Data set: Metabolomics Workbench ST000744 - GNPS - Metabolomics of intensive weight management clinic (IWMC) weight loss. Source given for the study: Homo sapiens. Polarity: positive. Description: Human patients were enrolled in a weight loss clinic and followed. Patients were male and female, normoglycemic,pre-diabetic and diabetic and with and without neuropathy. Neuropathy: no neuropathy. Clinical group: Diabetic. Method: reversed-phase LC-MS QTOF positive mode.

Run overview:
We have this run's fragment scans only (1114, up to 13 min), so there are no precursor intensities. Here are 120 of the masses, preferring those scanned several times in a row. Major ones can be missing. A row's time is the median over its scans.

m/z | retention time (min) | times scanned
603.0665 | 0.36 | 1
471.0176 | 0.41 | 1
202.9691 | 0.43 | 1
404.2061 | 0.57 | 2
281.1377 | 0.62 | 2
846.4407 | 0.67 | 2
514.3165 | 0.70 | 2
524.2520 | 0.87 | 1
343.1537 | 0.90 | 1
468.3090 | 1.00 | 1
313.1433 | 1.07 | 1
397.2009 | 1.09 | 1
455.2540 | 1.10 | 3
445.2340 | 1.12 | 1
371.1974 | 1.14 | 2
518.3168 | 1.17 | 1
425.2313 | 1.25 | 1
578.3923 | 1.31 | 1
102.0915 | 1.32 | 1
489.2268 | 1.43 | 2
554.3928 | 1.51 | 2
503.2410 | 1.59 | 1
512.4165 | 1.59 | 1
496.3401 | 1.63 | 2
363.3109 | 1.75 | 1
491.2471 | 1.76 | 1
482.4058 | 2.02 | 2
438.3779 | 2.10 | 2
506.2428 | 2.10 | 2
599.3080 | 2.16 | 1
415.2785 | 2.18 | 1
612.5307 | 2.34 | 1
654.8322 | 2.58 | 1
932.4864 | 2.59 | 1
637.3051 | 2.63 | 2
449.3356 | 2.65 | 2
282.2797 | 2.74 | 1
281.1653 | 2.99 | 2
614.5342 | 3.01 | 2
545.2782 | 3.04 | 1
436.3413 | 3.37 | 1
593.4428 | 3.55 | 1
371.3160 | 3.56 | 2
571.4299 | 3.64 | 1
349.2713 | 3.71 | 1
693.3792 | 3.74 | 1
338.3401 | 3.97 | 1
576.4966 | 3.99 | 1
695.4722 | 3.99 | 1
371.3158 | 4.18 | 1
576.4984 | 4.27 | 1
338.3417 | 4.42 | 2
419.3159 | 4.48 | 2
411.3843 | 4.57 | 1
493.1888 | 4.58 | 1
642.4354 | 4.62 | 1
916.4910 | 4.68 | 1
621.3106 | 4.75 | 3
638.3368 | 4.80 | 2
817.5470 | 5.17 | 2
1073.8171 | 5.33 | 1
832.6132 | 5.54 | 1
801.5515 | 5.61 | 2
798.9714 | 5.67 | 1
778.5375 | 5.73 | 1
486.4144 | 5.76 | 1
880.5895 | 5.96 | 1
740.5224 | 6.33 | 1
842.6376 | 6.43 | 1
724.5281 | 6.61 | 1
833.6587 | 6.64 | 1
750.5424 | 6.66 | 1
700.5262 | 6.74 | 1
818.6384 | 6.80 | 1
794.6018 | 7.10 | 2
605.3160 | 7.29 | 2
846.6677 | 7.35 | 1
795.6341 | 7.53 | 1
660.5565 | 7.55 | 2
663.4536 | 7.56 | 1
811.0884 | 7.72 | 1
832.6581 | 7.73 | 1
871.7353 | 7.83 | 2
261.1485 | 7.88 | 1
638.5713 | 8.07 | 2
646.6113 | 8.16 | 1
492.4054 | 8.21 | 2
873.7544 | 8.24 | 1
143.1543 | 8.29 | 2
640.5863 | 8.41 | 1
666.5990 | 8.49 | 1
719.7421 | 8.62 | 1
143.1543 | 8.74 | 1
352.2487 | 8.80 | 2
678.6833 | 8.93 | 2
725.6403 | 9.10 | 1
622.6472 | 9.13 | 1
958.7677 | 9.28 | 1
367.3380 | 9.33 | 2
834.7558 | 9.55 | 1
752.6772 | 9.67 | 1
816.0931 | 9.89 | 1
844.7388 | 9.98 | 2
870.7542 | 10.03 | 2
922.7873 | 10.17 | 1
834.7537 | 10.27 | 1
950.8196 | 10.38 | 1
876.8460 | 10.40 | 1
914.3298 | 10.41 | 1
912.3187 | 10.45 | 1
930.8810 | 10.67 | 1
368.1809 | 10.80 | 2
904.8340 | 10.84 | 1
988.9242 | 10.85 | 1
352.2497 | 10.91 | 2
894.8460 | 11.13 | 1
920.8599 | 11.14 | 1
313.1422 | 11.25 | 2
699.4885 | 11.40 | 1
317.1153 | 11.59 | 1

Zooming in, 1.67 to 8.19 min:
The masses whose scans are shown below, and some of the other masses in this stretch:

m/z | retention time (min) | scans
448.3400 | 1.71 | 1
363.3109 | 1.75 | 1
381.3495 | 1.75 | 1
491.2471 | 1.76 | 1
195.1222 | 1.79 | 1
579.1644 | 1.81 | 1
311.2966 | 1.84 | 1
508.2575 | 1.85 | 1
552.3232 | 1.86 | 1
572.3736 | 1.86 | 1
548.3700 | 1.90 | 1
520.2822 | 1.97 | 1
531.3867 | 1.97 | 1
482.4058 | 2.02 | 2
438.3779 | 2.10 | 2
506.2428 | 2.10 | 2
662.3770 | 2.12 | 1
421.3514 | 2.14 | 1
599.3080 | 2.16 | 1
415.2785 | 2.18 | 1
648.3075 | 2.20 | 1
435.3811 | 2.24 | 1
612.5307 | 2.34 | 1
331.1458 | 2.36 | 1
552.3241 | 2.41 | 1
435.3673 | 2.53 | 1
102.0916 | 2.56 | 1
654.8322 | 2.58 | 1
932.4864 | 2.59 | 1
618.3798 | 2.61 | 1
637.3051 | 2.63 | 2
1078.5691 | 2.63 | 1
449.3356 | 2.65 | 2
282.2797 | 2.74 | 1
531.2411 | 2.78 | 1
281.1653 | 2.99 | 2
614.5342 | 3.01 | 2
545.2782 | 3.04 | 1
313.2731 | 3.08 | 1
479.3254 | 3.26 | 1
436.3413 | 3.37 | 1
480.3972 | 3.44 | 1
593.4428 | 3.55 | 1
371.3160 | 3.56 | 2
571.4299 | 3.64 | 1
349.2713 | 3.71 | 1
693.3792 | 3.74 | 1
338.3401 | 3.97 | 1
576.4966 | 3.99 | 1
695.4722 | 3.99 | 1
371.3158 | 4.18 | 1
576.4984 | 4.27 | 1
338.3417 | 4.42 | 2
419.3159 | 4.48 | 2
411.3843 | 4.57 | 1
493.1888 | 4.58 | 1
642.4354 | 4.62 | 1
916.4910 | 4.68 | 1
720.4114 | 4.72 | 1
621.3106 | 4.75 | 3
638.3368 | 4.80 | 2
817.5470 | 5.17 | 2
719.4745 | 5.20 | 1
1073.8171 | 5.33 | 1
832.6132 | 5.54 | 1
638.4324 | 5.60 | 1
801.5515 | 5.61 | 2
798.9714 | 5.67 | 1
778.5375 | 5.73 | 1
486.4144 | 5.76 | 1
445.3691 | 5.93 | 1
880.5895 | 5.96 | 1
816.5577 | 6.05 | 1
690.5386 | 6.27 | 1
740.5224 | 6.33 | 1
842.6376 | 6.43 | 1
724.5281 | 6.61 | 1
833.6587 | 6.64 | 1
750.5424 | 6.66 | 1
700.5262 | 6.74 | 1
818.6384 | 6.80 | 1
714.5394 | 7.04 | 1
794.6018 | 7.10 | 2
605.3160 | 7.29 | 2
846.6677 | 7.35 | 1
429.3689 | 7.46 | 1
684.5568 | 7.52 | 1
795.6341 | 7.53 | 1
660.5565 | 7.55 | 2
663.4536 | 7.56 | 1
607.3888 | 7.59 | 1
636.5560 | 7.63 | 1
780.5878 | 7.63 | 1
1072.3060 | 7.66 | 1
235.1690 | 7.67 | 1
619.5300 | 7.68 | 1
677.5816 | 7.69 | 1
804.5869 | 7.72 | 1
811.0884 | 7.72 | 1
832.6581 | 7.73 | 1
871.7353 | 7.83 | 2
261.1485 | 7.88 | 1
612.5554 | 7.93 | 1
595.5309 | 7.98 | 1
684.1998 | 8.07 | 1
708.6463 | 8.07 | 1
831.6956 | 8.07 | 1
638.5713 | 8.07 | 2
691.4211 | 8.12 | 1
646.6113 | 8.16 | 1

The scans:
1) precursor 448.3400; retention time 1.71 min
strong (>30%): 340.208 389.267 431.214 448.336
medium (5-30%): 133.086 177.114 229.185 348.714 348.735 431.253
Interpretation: Mass differences fit C3H9N to 389.267. Fragments with one fitting formula: 133.086 C6H13O3+.

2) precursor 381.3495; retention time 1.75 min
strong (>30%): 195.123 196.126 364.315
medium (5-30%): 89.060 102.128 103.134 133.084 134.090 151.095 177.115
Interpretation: Fragments with one fitting formula: 102.128 C6H16N+, 89.060 C4H9O2+.

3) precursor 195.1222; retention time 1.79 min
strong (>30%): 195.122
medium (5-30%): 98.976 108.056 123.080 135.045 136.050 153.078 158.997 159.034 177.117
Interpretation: Ion formula C8H19O5+; adduct and structure open. Possibly formed in the source.

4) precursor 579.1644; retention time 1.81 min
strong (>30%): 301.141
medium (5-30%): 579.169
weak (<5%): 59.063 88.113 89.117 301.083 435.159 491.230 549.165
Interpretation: Ranked ion formulas (unconfirmed): C26H31N2O11S+, score 0.17.

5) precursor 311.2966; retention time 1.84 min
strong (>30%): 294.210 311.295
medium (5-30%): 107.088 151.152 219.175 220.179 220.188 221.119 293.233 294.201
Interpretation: No annotation.

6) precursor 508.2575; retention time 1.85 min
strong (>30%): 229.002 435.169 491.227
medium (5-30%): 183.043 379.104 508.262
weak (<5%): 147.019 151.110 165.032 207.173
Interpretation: Ion formula probably C23H44NO7P2+. Confidence 0.57.
Peaks: m/z 508.262 C23H44NO7P2+ precursor; m/z 435.169 C19H33O7P2+ (C4H11N lost); m/z 229.002 C5H11O6P2+; m/z 207.173 C14H23O+

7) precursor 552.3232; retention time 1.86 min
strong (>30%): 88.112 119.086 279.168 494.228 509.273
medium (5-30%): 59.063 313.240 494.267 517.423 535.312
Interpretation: Fragments with one fitting formula: 119.086 C9H11+, 88.112 C5H14N+.

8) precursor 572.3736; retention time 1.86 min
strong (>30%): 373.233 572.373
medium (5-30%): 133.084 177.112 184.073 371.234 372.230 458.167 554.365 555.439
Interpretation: Ion formula probably C30H55NO7P+. A better scan would help confirm this.

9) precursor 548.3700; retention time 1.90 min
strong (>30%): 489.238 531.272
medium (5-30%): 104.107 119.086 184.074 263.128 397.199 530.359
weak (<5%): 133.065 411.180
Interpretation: Ion formula C28H55NO7P+; adduct and structure open.

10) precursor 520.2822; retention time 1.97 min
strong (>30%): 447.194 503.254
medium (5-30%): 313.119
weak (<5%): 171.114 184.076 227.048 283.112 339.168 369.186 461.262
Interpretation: Mass differences fit NH3 to 503.254. Ranked ion formulas (unconfirmed): C25H43N3NaO5S+, score 0.11.

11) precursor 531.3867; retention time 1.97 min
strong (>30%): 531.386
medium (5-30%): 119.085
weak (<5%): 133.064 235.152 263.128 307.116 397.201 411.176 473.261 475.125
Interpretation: Ion C27H56NaO8+, likely [M+Na]+ of C27H56O8; structure open. This ion alone may not settle the call. Confidence 0.86.
Peaks: m/z 531.386 C27H56NaO8+ precursor; m/z 133.064 C9H9O+; m/z 119.085 C9H11+

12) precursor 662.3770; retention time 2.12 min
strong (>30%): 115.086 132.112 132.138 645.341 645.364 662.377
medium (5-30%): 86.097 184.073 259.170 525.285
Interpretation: Fragments with one fitting formula: 132.138 C7H18NO+, 132.112 C5H14N3O+, 86.097 C5H12N+.

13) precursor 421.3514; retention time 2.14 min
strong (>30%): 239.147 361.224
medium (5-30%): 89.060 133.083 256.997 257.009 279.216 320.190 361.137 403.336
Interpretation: Ion formula probably C23H49O6+. A better scan would help confirm this.

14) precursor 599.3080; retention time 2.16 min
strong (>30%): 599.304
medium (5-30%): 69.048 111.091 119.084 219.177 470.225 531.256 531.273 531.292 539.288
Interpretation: Mass differences fit C2H4O2 to 539.288.

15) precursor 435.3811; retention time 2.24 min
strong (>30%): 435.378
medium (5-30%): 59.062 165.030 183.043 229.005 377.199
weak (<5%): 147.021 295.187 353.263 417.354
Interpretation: Ion formula probably C23H51N2O5+. This ion alone may not settle the call.

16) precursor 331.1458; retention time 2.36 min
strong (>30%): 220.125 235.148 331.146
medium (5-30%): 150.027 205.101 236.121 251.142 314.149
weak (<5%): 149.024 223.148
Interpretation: Ranked ion formulas (unconfirmed): C18H20FN2O3+, score 0.46; C19H24O3P+, score 0.45; C18H23N2O2S+, score 0.09.

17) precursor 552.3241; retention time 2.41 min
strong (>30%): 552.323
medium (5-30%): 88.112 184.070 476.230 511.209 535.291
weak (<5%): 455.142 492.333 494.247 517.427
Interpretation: Fragments with one fitting formula: 88.112 C5H14N+.

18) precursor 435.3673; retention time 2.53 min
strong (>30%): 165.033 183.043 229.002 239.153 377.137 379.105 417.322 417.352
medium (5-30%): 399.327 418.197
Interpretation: Ion formula probably C24H51O6+. A better scan would help confirm this.

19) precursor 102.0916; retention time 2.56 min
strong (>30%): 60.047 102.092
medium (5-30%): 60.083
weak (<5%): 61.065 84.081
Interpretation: Ion formula probably C5H12NO+.

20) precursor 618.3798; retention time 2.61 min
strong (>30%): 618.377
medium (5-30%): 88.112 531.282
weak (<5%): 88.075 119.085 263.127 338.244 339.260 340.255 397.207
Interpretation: Fragments with one fitting formula: 119.085 C9H11+, 88.112 C5H14N+, 88.075 C4H10NO+.

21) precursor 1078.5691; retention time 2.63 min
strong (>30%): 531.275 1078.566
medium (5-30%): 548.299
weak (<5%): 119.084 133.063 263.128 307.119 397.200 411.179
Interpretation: Ion formula probably C66H80NO12+. This ion alone may not settle the call. Much of the strong signal is not assigned to this ion.

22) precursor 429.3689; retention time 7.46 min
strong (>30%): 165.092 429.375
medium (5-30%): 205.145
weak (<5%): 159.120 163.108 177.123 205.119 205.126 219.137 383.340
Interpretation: Ranked ion formulas (unconfirmed): C24H49N2O4+, score 0.86. Top candidate: [M+H]+ of C24H48N2O4. Under C24H49N2O4+: fragment formulas: 219.137 C14H19O2+, 205.119 C8H17N2O4+, 165.092 C10H13O2+, 163.108 C6H15N2O3+.

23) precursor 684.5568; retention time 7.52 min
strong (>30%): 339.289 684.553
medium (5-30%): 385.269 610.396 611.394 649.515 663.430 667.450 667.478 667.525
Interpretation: Ion formula probably C43H74NO5+. A better scan would help confirm this.

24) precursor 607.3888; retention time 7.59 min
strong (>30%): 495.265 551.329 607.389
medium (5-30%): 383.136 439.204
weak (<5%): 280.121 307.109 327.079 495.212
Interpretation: Ion C38H56O4P+, likely [M+H]+ of C38H55O4P; structure open. Confidence 0.87. Class: Organic phosphoric acids and derivatives.
Peaks: m/z 607.389 C38H56O4P+ precursor; m/z 551.329 C34H48O4P+ (C4H8 lost); m/z 495.265 C30H40O4P+ (C8H16 lost); m/z 439.204 C26H32O4P+ (C12H24 lost); m/z 327.079 C18H16O4P+
Chance of each structure for C38H55O4P [M+H]+: CC(C)(C)c1ccc(OP(=O)(Oc2ccc(C(C)(C)C)cc2C(C)(C)C)Oc2ccc(C(C)(C)C)cc2C(C)(C)C)cc1 (in silico), p=0.16; (2-tert-butylphenyl) bis(2,4-ditert-butylphenyl) phosphate, CC(C)(C)c1ccc(OP(=O)(Oc2ccccc2C(C)(C)C)Oc2ccc(C(C)(C)C)cc2C(C)(C)C)c(C(C)(C)C)c1, p=0.04; something else, p=0.80

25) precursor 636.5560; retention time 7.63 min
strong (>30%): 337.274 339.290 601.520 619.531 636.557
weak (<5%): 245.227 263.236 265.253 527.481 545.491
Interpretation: [M+NH4]+ of DG 18:1_18:2, C39H70O5 (rule-based lipid annotation).
Peaks: m/z 636.557 C39H74NO5+ precursor; m/z 619.531 C39H71O5+ (NH3 lost); m/z 601.520 C39H69O4+ (H2O + NH3 lost); m/z 339.290 C21H39O3+; m/z 337.274 C21H37O3+

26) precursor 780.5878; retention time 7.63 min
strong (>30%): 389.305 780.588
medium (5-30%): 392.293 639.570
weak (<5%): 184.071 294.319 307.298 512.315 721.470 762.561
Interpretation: A weak lead: PE O-40:5, C45H82NO7P, [M+H]+. Confidence 0.52.
Peaks: m/z 780.588 C45H83NO7P+ precursor; m/z 639.570 C43H75O3+ (C2H8NO4P lost); m/z 512.315 C27H47NO6P+; m/z 389.305 C25H41O3+

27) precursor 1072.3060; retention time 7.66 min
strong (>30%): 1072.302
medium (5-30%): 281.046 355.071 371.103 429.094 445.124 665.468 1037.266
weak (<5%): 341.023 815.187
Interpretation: Reads as siloxane background ion. Confidence 0.95.

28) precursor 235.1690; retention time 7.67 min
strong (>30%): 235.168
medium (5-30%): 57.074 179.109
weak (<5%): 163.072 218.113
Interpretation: Ion C15H23O2+, likely [M+H]+ of C15H22O2; structure open.

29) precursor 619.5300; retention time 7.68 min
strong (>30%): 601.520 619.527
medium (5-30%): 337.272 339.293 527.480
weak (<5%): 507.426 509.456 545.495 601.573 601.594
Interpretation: Comes out with scan 25, and together they fit one molecule, C39H70O5, as [M+NH4]+ there and [M+H]+ here. That would make the ion C39H71O5+.
Peaks: m/z 619.527 C39H71O5+ precursor; m/z 601.520 C39H69O4+ (H2O lost); m/z 545.495 C36H65O3+ (C3H6O2 lost); m/z 527.480 C36H63O2+ (C3H8O3 lost)

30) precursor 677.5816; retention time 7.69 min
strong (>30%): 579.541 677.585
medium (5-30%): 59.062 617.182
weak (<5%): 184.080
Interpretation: Ion formula probably C41H77N2O5+. This ion alone may not settle the call.

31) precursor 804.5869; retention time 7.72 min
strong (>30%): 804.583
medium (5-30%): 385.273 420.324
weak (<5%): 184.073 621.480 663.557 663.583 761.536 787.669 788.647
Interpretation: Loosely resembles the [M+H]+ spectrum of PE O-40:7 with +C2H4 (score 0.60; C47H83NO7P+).

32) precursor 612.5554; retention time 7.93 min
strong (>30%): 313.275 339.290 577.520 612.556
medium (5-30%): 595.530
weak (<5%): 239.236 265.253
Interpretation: Fragments are those of a diacylglycerol. Mass fits DG 16:0_18:1, C37H70O5, as [M+NH4]+.
Peaks: m/z 612.556 C37H74NO5+ precursor; m/z 595.530 C37H71O5+ (NH3 lost); m/z 577.520 C37H69O4+ (H2O + NH3 lost); m/z 339.290 C21H39O3+; m/z 313.275 C19H37O3+

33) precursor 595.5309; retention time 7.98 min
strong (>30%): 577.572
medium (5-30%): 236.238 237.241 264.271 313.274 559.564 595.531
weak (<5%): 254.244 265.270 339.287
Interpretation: Elutes with scan 32, and together they fit one molecule, C37H70O5, as [M+NH4]+ there and [M+H]+ here. The ion is then C37H71O5+.

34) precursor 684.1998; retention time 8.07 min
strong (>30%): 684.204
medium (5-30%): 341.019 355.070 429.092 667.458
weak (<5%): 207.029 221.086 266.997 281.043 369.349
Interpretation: Reads as siloxane background ion. Confidence 0.95.

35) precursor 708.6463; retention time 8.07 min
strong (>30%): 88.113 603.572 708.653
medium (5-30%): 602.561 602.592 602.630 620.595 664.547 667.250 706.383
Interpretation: Fragments with one fitting formula: 88.113 C5H14N+. Ranked ion formulas (unconfirmed): C44H86NO5+, score 0.12.

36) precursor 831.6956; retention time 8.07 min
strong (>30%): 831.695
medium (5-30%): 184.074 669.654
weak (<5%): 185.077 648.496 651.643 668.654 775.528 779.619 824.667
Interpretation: A weak lead: SM 42:1;O3, C47H95N2O7P, [M+H]+. A better scan would help confirm this. Confidence 0.70.
Peaks: m/z 831.695 C47H96N2O7P+ precursor; m/z 669.654 C46H85O2+; m/z 668.654 C42H86NO4+ (C5H10NO3P lost); m/z 651.643 C46H83O+; m/z 648.496 C35H71NO7P+ (C12H25N lost); m/z 184.074 C5H15NO4P+

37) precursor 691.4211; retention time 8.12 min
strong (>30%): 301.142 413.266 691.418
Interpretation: Ion formula probably C40H60NaO8+. Confidence 0.65.
Peaks: m/z 691.418 C40H60NaO8+ precursor; m/z 413.266 C24H38NaO4+; m/z 301.142 C16H22NaO4+

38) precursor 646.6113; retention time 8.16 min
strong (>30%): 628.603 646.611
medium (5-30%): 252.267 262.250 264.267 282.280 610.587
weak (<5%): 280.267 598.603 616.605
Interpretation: Mass differences fit H2O to 628.603. Ranked ion formulas (unconfirmed): C42H80NO3+, score 0.93. Top candidate: [M+H]+ of C42H79NO3. Under C42H80NO3+: assigned product ions: 628.603 C42H78NO2+, 616.605 C41H78NO2+, 282.280 C18H36NO+.

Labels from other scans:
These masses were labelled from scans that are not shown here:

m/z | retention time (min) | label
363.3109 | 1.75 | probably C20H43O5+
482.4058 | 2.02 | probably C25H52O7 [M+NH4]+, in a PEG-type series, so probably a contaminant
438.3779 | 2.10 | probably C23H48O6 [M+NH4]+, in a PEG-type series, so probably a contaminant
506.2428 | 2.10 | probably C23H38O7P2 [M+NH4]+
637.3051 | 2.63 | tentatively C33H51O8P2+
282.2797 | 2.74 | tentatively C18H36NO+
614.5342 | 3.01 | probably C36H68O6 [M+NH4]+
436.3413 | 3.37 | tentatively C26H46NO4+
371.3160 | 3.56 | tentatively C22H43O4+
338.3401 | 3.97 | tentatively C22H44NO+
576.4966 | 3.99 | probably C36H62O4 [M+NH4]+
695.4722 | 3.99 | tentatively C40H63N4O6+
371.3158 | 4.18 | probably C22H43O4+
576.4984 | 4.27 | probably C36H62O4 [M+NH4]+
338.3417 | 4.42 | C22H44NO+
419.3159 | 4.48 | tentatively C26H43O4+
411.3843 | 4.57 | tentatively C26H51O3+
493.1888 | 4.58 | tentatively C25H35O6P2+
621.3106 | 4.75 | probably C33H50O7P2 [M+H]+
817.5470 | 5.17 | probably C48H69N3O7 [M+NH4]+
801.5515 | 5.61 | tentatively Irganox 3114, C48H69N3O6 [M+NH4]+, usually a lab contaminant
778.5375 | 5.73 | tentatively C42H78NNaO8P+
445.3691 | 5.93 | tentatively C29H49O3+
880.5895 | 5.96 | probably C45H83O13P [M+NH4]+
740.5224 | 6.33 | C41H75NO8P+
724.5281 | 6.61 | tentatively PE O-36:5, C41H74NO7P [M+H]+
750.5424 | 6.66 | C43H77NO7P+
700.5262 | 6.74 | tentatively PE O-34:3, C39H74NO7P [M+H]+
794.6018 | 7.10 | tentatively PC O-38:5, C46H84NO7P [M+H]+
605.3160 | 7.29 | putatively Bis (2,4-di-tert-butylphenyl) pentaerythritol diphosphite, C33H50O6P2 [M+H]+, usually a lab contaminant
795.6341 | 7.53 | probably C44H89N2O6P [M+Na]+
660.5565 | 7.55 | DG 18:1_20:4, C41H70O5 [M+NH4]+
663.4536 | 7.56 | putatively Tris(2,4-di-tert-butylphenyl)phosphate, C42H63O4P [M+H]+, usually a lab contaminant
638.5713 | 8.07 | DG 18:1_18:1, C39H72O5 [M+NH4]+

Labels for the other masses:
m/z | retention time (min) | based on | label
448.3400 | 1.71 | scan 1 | not assigned
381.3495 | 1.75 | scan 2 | not assigned
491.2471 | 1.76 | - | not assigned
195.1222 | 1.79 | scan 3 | probably C8H19O5+
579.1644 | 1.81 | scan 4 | not assigned
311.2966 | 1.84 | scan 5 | not assigned
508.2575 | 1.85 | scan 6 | tentatively C23H44NO7P2+
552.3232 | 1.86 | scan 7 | not assigned
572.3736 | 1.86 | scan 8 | tentatively C30H55NO7P+
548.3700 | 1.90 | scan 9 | probably C28H55NO7P+
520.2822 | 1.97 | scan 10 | not assigned
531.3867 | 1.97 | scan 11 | probably C27H56O8 [M+Na]+
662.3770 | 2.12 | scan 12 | not assigned
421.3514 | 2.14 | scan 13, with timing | probably [M+H]+ of the molecule that gives 438.3779 (C23H48O6), in a PEG-type series, so probably a contaminant
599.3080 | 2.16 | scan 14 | not assigned
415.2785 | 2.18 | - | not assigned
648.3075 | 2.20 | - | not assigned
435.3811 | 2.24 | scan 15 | tentatively C23H51N2O5+
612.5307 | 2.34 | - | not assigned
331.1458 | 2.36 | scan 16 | not assigned
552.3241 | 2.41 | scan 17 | not assigned
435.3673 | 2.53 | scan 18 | tentatively C24H51O6+
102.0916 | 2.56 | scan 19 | tentatively C5H12NO+
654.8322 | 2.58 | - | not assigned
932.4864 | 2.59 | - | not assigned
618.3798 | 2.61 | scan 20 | not assigned
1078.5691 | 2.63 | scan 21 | tentatively C66H80NO12+ (the spectrum may be mixed)
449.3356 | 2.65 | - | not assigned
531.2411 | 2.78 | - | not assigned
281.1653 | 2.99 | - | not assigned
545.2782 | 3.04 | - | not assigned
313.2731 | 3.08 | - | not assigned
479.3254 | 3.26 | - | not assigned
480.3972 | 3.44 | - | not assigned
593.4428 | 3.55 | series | probably an ethoxylated polymer, one of a series with steps of C2H4O
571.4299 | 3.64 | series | probably an ethoxylated polymer, one of a series with steps of C2H4O
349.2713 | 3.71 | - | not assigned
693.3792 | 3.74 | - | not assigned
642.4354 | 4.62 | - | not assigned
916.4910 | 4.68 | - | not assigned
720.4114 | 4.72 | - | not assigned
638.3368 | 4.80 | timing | probably [M+NH4]+ of the molecule that gives 621.3106 (C33H50O7P2)
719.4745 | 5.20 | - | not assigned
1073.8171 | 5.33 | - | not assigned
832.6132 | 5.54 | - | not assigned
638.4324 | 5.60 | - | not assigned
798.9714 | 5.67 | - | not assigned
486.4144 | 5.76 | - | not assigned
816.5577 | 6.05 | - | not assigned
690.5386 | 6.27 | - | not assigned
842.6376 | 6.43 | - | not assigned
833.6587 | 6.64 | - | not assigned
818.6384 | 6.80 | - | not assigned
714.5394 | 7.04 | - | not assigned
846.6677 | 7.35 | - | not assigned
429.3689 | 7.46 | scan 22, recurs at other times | not assigned (perhaps background, or a peak's tail)
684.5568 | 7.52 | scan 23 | tentatively C43H74NO5+
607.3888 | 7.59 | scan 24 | probably C38H55O4P [M+H]+
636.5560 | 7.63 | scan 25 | DG 18:1_18:2, C39H70O5 [M+NH4]+
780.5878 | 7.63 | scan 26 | tentatively PE O-40:5, C45H82NO7P [M+H]+
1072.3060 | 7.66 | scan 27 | probably a siloxane background ion
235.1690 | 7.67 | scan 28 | probably C15H22O2 [M+H]+
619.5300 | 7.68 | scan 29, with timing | probably [M+H]+ of the molecule that gives 636.5560 (DG 18:1_18:2)
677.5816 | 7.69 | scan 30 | tentatively C41H77N2O5+
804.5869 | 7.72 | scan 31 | not assigned
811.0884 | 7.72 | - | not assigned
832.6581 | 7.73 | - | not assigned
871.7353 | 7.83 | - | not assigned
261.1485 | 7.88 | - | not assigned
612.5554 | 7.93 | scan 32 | DG 16:0_18:1, C37H70O5 [M+NH4]+
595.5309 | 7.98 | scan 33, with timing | probably [M+H]+ of the molecule that gives 612.5554 (DG 16:0_18:1)
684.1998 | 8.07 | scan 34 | probably a siloxane background ion
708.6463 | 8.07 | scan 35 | not assigned
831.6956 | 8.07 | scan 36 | tentatively SM 42:1;O3, C47H95N2O7P [M+H]+
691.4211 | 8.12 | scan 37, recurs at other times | tentatively C40H60NaO8+ (perhaps background, or a peak's tail)
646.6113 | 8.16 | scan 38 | not assigned

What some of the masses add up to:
- At 2.10 min, 2 masses probably come from one molecule, C23H48O6, in a PEG-type series, so probably a contaminant: 438.3779 [M+NH4]+ and 421.3514 [M+H]+.
- At 4.75 min, 2 masses probably come from one molecule, C33H50O7P2: 621.3106 [M+H]+ and 638.3368 [M+NH4]+.
- At 7.63 min, 2 masses probably come from one molecule, DG 18:1_18:2 (C39H70O5): 636.5560 [M+NH4]+ and 619.5300 [M+H]+.
- At 7.93 min, 2 masses probably come from one molecule, DG 16:0_18:1 (C37H70O5): 612.5554 [M+NH4]+ and 595.5309 [M+H]+.